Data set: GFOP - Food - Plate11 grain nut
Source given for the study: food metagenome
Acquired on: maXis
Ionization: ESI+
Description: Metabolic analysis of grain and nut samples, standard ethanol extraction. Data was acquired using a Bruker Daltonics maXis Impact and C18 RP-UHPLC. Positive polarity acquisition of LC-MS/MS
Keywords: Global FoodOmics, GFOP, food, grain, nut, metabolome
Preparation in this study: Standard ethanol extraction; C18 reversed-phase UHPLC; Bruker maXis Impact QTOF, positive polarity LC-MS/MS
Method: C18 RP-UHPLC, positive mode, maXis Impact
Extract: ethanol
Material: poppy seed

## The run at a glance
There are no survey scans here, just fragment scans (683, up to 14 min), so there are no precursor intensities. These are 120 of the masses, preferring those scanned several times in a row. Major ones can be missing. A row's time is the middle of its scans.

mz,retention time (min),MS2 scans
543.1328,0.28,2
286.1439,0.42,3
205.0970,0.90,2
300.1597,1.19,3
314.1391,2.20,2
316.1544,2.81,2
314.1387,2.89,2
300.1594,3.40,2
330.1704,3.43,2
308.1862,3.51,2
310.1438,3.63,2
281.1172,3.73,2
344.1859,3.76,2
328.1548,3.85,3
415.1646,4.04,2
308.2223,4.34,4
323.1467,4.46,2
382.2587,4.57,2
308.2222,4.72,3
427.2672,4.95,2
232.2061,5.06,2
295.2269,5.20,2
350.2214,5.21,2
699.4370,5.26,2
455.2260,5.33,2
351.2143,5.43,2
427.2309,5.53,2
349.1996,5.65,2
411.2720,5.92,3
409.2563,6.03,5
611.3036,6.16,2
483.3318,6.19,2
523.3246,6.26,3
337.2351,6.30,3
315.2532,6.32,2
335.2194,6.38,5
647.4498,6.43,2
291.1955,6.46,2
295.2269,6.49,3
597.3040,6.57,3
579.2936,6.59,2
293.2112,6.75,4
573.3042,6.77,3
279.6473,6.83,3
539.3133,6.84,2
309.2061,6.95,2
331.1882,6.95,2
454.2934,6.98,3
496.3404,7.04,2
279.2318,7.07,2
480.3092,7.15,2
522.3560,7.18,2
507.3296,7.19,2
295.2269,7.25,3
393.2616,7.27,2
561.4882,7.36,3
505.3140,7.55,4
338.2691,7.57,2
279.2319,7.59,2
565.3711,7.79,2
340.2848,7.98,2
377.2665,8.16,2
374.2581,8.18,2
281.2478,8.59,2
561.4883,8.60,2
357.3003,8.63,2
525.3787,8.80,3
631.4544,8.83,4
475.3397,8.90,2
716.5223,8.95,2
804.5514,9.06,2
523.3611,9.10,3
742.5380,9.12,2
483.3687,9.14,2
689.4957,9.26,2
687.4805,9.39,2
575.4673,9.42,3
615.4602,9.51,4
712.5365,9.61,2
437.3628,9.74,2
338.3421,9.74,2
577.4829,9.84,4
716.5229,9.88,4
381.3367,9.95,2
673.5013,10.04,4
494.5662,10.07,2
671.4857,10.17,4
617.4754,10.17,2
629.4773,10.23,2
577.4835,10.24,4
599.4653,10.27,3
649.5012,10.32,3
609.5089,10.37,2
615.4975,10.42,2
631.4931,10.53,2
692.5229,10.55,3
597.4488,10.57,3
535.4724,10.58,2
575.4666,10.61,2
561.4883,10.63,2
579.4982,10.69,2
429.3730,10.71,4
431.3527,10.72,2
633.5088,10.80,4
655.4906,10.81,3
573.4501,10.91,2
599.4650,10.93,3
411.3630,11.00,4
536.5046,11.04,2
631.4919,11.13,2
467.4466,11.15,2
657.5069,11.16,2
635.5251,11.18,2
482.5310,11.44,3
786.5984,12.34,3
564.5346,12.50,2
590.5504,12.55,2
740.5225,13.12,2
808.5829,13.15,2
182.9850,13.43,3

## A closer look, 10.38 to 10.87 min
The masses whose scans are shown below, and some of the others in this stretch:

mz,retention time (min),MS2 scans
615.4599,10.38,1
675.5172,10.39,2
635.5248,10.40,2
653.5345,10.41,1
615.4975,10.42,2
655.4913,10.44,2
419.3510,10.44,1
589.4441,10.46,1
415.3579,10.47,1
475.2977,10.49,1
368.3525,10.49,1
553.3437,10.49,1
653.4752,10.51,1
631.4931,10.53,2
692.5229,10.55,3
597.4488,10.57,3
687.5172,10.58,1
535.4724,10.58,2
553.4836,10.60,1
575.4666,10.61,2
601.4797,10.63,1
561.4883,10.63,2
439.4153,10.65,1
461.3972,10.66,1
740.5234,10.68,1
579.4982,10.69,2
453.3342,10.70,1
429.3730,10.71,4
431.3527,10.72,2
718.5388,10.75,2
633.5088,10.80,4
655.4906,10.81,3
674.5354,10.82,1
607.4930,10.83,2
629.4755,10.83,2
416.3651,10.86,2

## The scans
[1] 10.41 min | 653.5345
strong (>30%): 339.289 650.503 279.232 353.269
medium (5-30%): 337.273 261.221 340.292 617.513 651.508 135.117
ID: Tentative composition C39H73O7+.
Peaks: 135.117: C10H15+; 279.232: C18H31O2+; 337.273: C21H37O3+; 339.289: C21H39O3+; 353.269: C21H37O4+

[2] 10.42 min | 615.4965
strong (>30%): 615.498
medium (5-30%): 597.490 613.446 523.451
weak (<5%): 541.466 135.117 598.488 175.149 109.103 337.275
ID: Tentative composition C39H67O5+. A better scan would help confirm this.

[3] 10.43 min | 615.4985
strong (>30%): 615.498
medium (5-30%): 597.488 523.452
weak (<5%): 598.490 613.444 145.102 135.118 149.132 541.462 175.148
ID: Tentative composition C39H67O5+.
Peaks: 135.118: C10H15+; 145.102: C11H13+; 149.132: C11H17+; 175.148: C13H19+; 523.452: C36H59O2+; 541.462: C36H61O3+; 597.488: C39H65O4+; 615.498: C39H67O5+ precursor

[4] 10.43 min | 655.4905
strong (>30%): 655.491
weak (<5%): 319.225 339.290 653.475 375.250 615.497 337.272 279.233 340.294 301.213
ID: Likely formula C39H68O6 ([M+Na]+, ion C39H68NaO6+). A better scan would help confirm this.
Peaks: 279.233: C18H31O2+; 319.225: C18H32NaO3+; 337.272: C19H38NaO3+; 339.290: C21H39O3+; 655.491: C39H68NaO6+ precursor

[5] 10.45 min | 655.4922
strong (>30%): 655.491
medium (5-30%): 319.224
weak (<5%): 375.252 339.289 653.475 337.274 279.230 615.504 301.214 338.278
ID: Tentative composition C39H68NaO6+.

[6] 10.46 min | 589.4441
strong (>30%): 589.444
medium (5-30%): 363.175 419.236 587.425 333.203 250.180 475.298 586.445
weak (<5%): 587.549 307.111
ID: No formula scored well. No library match.

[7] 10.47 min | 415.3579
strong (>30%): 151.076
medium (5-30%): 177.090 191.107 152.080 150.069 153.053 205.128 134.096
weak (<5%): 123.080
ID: Formula candidates: C28H47O2+, score 0.52. If C28H47O2+: fragments: 191.107 C12H15O2+, 151.076 C9H11O2+. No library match.

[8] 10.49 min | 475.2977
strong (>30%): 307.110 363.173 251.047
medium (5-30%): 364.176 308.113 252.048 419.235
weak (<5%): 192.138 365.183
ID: Likely formula C28H43O4P ([M+H]+, ion C28H44O4P+). Class: Organic phosphoric acids and derivatives.
Peaks: 251.047: C12H12O4P+; 307.110: C16H20O4P+; 363.173: C20H28O4P+; 419.235: C24H36O4P+

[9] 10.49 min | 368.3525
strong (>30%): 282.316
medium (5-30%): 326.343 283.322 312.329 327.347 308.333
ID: Composition C23H46NO2+; not identified further.
Peaks: 282.316: C19H40N+; 326.343: C21H44NO+

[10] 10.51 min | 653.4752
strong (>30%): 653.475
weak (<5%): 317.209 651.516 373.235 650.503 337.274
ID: Tentative composition C39H66NaO6+.
Peaks: 317.209: C18H30NaO3+; 337.274: C21H37O3+; 373.235: C21H34NaO4+; 653.475: C39H66NaO6+ precursor

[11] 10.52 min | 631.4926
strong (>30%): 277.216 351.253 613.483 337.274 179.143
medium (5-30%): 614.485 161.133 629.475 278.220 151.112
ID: Tentative composition C39H67O6+.
Peaks: 151.112: C10H15O+; 161.133: C12H17+; 179.143: C12H19O+; 277.216: C18H29O2+; 337.274: C21H37O3+; 351.253: C21H35O4+; 613.483: C39H65O5+

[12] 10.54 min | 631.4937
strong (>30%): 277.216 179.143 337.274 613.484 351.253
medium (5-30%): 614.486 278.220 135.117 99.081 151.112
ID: Tentative composition C39H67O6+.
Peaks: 99.081: C6H11O+; 135.117: C10H15+; 151.112: C10H15O+; 179.143: C12H19O+; 277.216: C18H29O2+; 337.274: C21H37O3+; 351.253: C21H35O4+; 613.484: C39H65O5+

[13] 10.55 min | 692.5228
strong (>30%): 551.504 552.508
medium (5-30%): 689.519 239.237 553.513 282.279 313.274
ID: [M+H]+ of PE 32:0, C37H74NO8P (rule-based lipid annotation).
Peaks: 239.237: C16H31O+; 282.279: C18H36NO+; 313.274: C19H37O3+; 551.504: C35H67O4+

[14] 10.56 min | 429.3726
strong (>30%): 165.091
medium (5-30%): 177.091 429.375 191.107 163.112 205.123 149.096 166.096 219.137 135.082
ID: Likely formula C29H48O2 ([M+H]+, ion C29H49O2+). Class: Prenol lipids.
Peaks: 149.096: C10H13O+; 163.112: C11H15O+; 165.091: C10H13O2+; 177.091: C11H13O2+; 191.107: C12H15O2+; 205.123: C13H17O2+; 429.375: C29H49O2+ precursor

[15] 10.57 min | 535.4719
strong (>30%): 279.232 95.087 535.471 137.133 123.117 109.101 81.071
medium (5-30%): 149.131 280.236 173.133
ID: Composition C34H63O4+; not identified further.
Peaks: 81.071: C6H9+; 95.087: C7H11+; 109.101: C8H13+; 123.117: C9H15+; 137.133: C10H17+; 173.133: C13H17+; 279.232: C18H31O2+; 535.471: C34H63O4+ precursor

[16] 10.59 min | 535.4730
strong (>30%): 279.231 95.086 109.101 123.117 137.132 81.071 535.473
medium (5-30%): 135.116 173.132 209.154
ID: Composition C34H63O4+; not identified further.
Peaks: 81.071: C6H9+; 95.086: C7H11+; 109.101: C8H13+; 123.117: C9H15+; 135.116: C10H15+; 137.132: C10H17+; 209.154: C13H21O2+; 535.473: C34H63O4+ precursor

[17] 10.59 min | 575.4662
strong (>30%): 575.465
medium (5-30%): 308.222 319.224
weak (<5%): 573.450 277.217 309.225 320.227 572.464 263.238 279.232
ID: No formula scored well. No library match.

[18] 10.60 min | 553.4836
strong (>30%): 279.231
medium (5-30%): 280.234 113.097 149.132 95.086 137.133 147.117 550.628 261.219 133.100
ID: Tentative composition C34H65O5+. This ion alone may not settle the call.

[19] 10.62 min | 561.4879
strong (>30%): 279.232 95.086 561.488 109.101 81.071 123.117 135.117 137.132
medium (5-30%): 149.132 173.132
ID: Composition C36H65O4+; not identified further. Class: Fatty Acyls.
Peaks: 81.071: C6H9+; 95.086: C7H11+; 109.101: C8H13+; 123.117: C9H15+; 135.117: C10H15+; 137.132: C10H17+; 149.132: C11H17+; 173.132: C13H17+; 279.232: C18H31O2+; 561.488: C36H65O4+ precursor

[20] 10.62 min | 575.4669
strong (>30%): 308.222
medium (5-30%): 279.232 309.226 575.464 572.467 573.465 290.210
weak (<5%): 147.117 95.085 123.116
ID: Tentative composition C36H63O5+. The call may need more than this one scan. Much of the strong signal is not assigned to this ion.

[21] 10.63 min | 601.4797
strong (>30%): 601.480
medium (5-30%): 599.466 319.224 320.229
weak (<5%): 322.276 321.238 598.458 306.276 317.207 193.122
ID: Likely formula C36H66O5 ([M+Na]+, ion C36H66NaO5+).

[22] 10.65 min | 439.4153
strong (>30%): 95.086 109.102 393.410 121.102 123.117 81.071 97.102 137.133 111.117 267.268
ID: Composition C28H55O3+; not identified further.
Peaks: 81.071: C6H9+; 95.086: C7H11+; 97.102: C7H13+; 109.102: C8H13+; 111.117: C8H15+; 121.102: C9H13+; 123.117: C9H15+; 137.133: C10H17+; 267.268: C18H35O+; 393.410: C27H53O+

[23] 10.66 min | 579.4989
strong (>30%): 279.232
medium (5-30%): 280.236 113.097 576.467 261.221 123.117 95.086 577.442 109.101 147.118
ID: Elutes with scan 21, and the two masses fit one molecule, C36H66O5, as [M+Na]+ there and [M+H]+ here. So this ion is probably C36H67O5+.
Peaks: 95.086: C7H11+; 109.101: C8H13+; 113.097: C7H13O+; 123.117: C9H15+; 147.118: C11H15+; 279.232: C18H31O2+

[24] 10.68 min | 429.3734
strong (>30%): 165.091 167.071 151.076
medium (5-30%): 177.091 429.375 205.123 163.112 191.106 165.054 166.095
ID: Composition C29H49O2+; not identified further. Class: Prenol lipids. A better scan would help confirm this.
Peaks: 151.076: C9H11O2+; 163.112: C11H15O+; 165.091: C10H13O2+; 177.091: C11H13O2+; 205.123: C13H17O2+; 429.375: C29H49O2+ precursor

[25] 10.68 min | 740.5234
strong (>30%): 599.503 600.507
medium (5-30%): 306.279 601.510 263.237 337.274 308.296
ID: [M+H]+ of PE 36:4, C41H74NO8P (rule-based lipid annotation).
Peaks: 263.237: C18H31O+; 306.279: C20H36NO+; 308.296: C20H38NO+; 337.274: C21H37O3+; 599.503: C39H67O4+

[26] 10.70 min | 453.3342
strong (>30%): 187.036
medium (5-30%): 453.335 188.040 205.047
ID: Tentative composition C28H46NaO3+.
Chance of each structure for C28H46O3 [M+Na]+: Cc1c(O)cc2c(c1C=O)OC(C)(CCCC(C)CCCC(C)CCCC(C)C)CC2 11%; Cc1cc(O)c(C=O)c2c1OC(C)(CCCC(C)CCCC(C)CCCC(C)C)CC2 10%; CC(=O)c1c(O)ccc2c1OC(C)(CCCC(C)CCCC(C)CCCC(C)C)CC2 6%; CC(=O)c1cc2c(cc1O)OC(C)(CCCC(C)CCCC(C)CCCC(C)C)CC2 4%; not listed 69%
Peaks: 187.036: C9H8NaO3+; 453.335: C28H46NaO3+ precursor

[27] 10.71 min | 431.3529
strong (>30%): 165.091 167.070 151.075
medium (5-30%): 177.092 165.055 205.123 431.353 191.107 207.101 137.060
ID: Tentative composition C28H47O3+. A better scan would help confirm this.
Chance of each structure for C28H46O3 [M+H]+: CC1=C(C)C2=C(CCC(C)(CCCC(C)CCCC(C)CCCC(C)C)O2)C(=O)C1=O 7%; CC(=CCC1=C(O)C(C)=C(C)C(=O)C1=O)CCCC(C)CCCC(C)CCCC(C)C 4%; Cc1c(O)cc2c(c1C)OC(C)(CCCC(C)CCCC(C)CCCC(C)C)CC2=O 3%; not listed 86%
Peaks: 137.060: C8H9O2+; 151.075: C9H11O2+; 165.055: C9H9O3+; 165.091: C10H13O2+; 167.070: C9H11O3+; 177.092: C11H13O2+; 191.107: C12H15O2+; 205.123: C13H17O2+; 431.353: C28H47O3+ precursor

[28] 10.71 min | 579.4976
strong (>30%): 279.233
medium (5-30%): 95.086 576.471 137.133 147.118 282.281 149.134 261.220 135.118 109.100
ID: Elutes with scan 21, and together they fit one molecule, C36H66O5, as [M+Na]+ there and [M+H]+ here. The ion is then C36H67O5+.
Peaks: 95.086: C7H11+; 135.118: C10H15+; 137.133: C10H17+; 147.118: C11H15+; 279.233: C18H31O2+

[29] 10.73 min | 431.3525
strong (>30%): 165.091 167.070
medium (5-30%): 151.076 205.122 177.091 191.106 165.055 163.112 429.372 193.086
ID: Tentative composition C28H47O3+. A better scan would help confirm this.
Chance of each structure for C28H46O3 [M+H]+: CC1=C(C)C2=C(CCC(C)(CCCC(C)CCCC(C)CCCC(C)C)O2)C(=O)C1=O 7%; CC(=CCC1=C(O)C(C)=C(C)C(=O)C1=O)CCCC(C)CCCC(C)CCCC(C)C 4%; Cc1c(O)cc2c(c1C)OC(C)(CCCC(C)CCCC(C)CCCC(C)C)CC2=O 3%; not listed 86%
Peaks: 151.076: C9H11O2+; 163.112: C11H15O+; 165.055: C9H9O3+; 165.091: C10H13O2+; 167.070: C9H11O3+; 177.091: C11H13O2+; 193.086: C11H13O3+; 205.122: C13H17O2+

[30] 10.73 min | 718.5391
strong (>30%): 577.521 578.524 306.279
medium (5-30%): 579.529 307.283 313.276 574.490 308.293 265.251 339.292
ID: [M+H]+ of PE 34:1, C39H76NO8P (rule-based lipid annotation).
Peaks: 313.276: C19H37O3+; 577.521: C37H69O4+

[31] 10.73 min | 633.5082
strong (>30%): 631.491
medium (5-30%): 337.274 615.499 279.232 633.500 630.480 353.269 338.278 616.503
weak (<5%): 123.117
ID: Tentative composition C39H69O6+. A better scan would help confirm this.

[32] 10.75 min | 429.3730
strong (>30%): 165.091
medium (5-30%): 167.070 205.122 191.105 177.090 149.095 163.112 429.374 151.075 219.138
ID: Tentative composition C29H49O2+.
Peaks: 151.075: C9H11O2+; 163.112: C11H15O+; 165.091: C10H13O2+; 219.138: C14H19O2+; 429.374: C29H49O2+ precursor

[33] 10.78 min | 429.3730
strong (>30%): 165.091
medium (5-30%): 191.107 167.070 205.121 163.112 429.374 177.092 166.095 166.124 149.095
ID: Composition C29H49O2+; not identified further. Class: Prenol lipids. A better scan would help confirm this.
Peaks: 163.112: C11H15O+; 165.091: C10H13O2+; 177.092: C11H13O2+; 191.107: C12H15O2+; 429.374: C29H49O2+ precursor

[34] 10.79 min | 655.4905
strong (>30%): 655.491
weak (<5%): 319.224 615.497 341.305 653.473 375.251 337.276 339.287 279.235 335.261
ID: Likely formula C39H68O6 ([M+Na]+, ion C39H68NaO6+). A better scan would help confirm this.
Peaks: 337.276: C21H37O3+; 339.287: C19H40NaO3+; 341.305: C21H41O3+; 375.251: C21H36NaO4+; 655.491: C39H68NaO6+ precursor

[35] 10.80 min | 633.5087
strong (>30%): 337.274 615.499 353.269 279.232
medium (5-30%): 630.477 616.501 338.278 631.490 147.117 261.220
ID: Elutes with scan 34, and together they fit one molecule, C39H68O6, as [M+Na]+ there and [M+H]+ here. That would make the ion C39H69O6+.
Peaks: 147.117: C11H15+; 279.232: C18H31O2+; 337.274: C21H37O3+; 353.269: C21H37O4+; 615.499: C39H67O5+

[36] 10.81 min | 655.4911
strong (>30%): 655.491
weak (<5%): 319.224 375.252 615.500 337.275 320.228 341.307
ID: Tentative composition C39H68NaO6+.
Peaks: 337.275: C21H37O3+; 341.307: C21H41O3+; 375.252: C21H36NaO4+; 615.500: C39H67O5+; 655.491: C39H68NaO6+ precursor

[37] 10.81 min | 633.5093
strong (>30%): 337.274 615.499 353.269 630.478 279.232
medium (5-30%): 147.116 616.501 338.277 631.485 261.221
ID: Comes out with scan 34, and the two masses fit one molecule, C39H68O6, as [M+Na]+ there and [M+H]+ here. The ion is then C39H69O6+.
Peaks: 147.116: C11H15+; 261.221: C18H29O+; 279.232: C18H31O2+; 337.274: C21H37O3+; 353.269: C21H37O4+; 615.499: C39H67O5+

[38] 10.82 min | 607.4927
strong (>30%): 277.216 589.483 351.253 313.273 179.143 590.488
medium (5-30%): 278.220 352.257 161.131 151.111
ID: Tentative composition C37H67O6+.
Peaks: 151.111: C10H15O+; 179.143: C12H19O+; 277.216: C18H29O2+; 351.253: C21H35O4+; 589.483: C37H65O5+

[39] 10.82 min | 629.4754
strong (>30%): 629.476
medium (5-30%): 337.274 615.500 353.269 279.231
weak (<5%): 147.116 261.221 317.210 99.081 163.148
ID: Tentative composition C37H66NaO6+.
Peaks: 99.081: C6H11O+; 163.148: C12H19+; 261.221: C18H29O+; 317.210: C18H30NaO3+; 337.274: C21H37O3+; 353.269: C21H37O4+; 629.476: C37H66NaO6+ precursor

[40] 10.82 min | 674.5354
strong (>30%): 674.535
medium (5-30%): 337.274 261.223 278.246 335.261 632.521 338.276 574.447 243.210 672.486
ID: Tentative composition C41H72NO6+.

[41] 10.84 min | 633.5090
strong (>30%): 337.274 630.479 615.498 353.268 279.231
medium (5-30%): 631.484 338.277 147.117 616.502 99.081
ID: Appears at about the same time as scan 34, and together they fit one molecule, C39H68O6, as [M+Na]+ there and [M+H]+ here. So this ion is probably C39H69O6+.
Peaks: 99.081: C6H11O+; 147.117: C11H15+; 337.274: C21H37O3+; 353.268: C21H37O4+; 615.498: C39H67O5+

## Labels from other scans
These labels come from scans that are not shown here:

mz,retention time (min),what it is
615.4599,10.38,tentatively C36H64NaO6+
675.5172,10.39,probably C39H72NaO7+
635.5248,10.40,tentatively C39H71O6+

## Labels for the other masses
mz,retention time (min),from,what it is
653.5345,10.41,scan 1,tentatively C39H73O7+
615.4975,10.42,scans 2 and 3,tentatively C39H67O5+
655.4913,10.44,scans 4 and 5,probably C39H68O6 [M+Na]+
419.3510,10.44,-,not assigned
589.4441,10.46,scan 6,not assigned
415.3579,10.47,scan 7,not assigned
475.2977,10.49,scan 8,probably C28H43O4P [M+H]+
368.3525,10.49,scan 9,C23H46NO2+
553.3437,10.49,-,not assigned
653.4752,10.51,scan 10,tentatively C39H66NaO6+
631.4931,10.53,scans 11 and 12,tentatively C39H67O6+
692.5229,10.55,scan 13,"PE 32:0, C37H74NO8P [M+H]+"
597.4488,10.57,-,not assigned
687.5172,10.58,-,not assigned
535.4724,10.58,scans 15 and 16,C34H63O4+
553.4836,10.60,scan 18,tentatively C34H65O5+
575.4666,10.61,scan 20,tentatively C36H63O5+ (the spectrum may be mixed)
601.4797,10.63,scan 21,probably C36H66O5 [M+Na]+
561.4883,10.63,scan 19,C36H65O4+
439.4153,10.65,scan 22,C28H55O3+
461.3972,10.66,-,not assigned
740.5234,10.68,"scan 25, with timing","PE 36:4, C41H74NO8P [M+H]+, though it may just be [M+Na]+ of the molecule that gives 718.5388 (PE 34:1)"
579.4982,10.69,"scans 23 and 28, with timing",probably [M+H]+ of the molecule that gives 601.4797 (C36H66O5)
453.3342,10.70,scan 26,tentatively C28H46NaO3+
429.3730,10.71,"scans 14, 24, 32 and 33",probably C29H48O2 [M+H]+
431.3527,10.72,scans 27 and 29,tentatively C28H47O3+
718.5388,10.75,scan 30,"PE 34:1, C39H76NO8P [M+H]+"
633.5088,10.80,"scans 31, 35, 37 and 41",probably C39H68O6 [M+H]+
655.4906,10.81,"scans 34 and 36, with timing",probably [M+Na]+ of the molecule that gives 633.5088 (C39H68O6)
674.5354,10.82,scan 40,tentatively C41H72NO6+
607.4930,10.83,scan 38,tentatively C37H67O6+
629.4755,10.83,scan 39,tentatively C37H66NaO6+
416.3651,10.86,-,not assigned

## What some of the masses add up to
- At 10.63 min, 2 masses probably come from one molecule, C36H66O5: 601.4797 [M+Na]+ and 579.4982 [M+H]+.
- At 10.80 min, 2 masses probably come from one molecule, C39H68O6: 633.5088 [M+H]+ and 655.4906 [M+Na]+.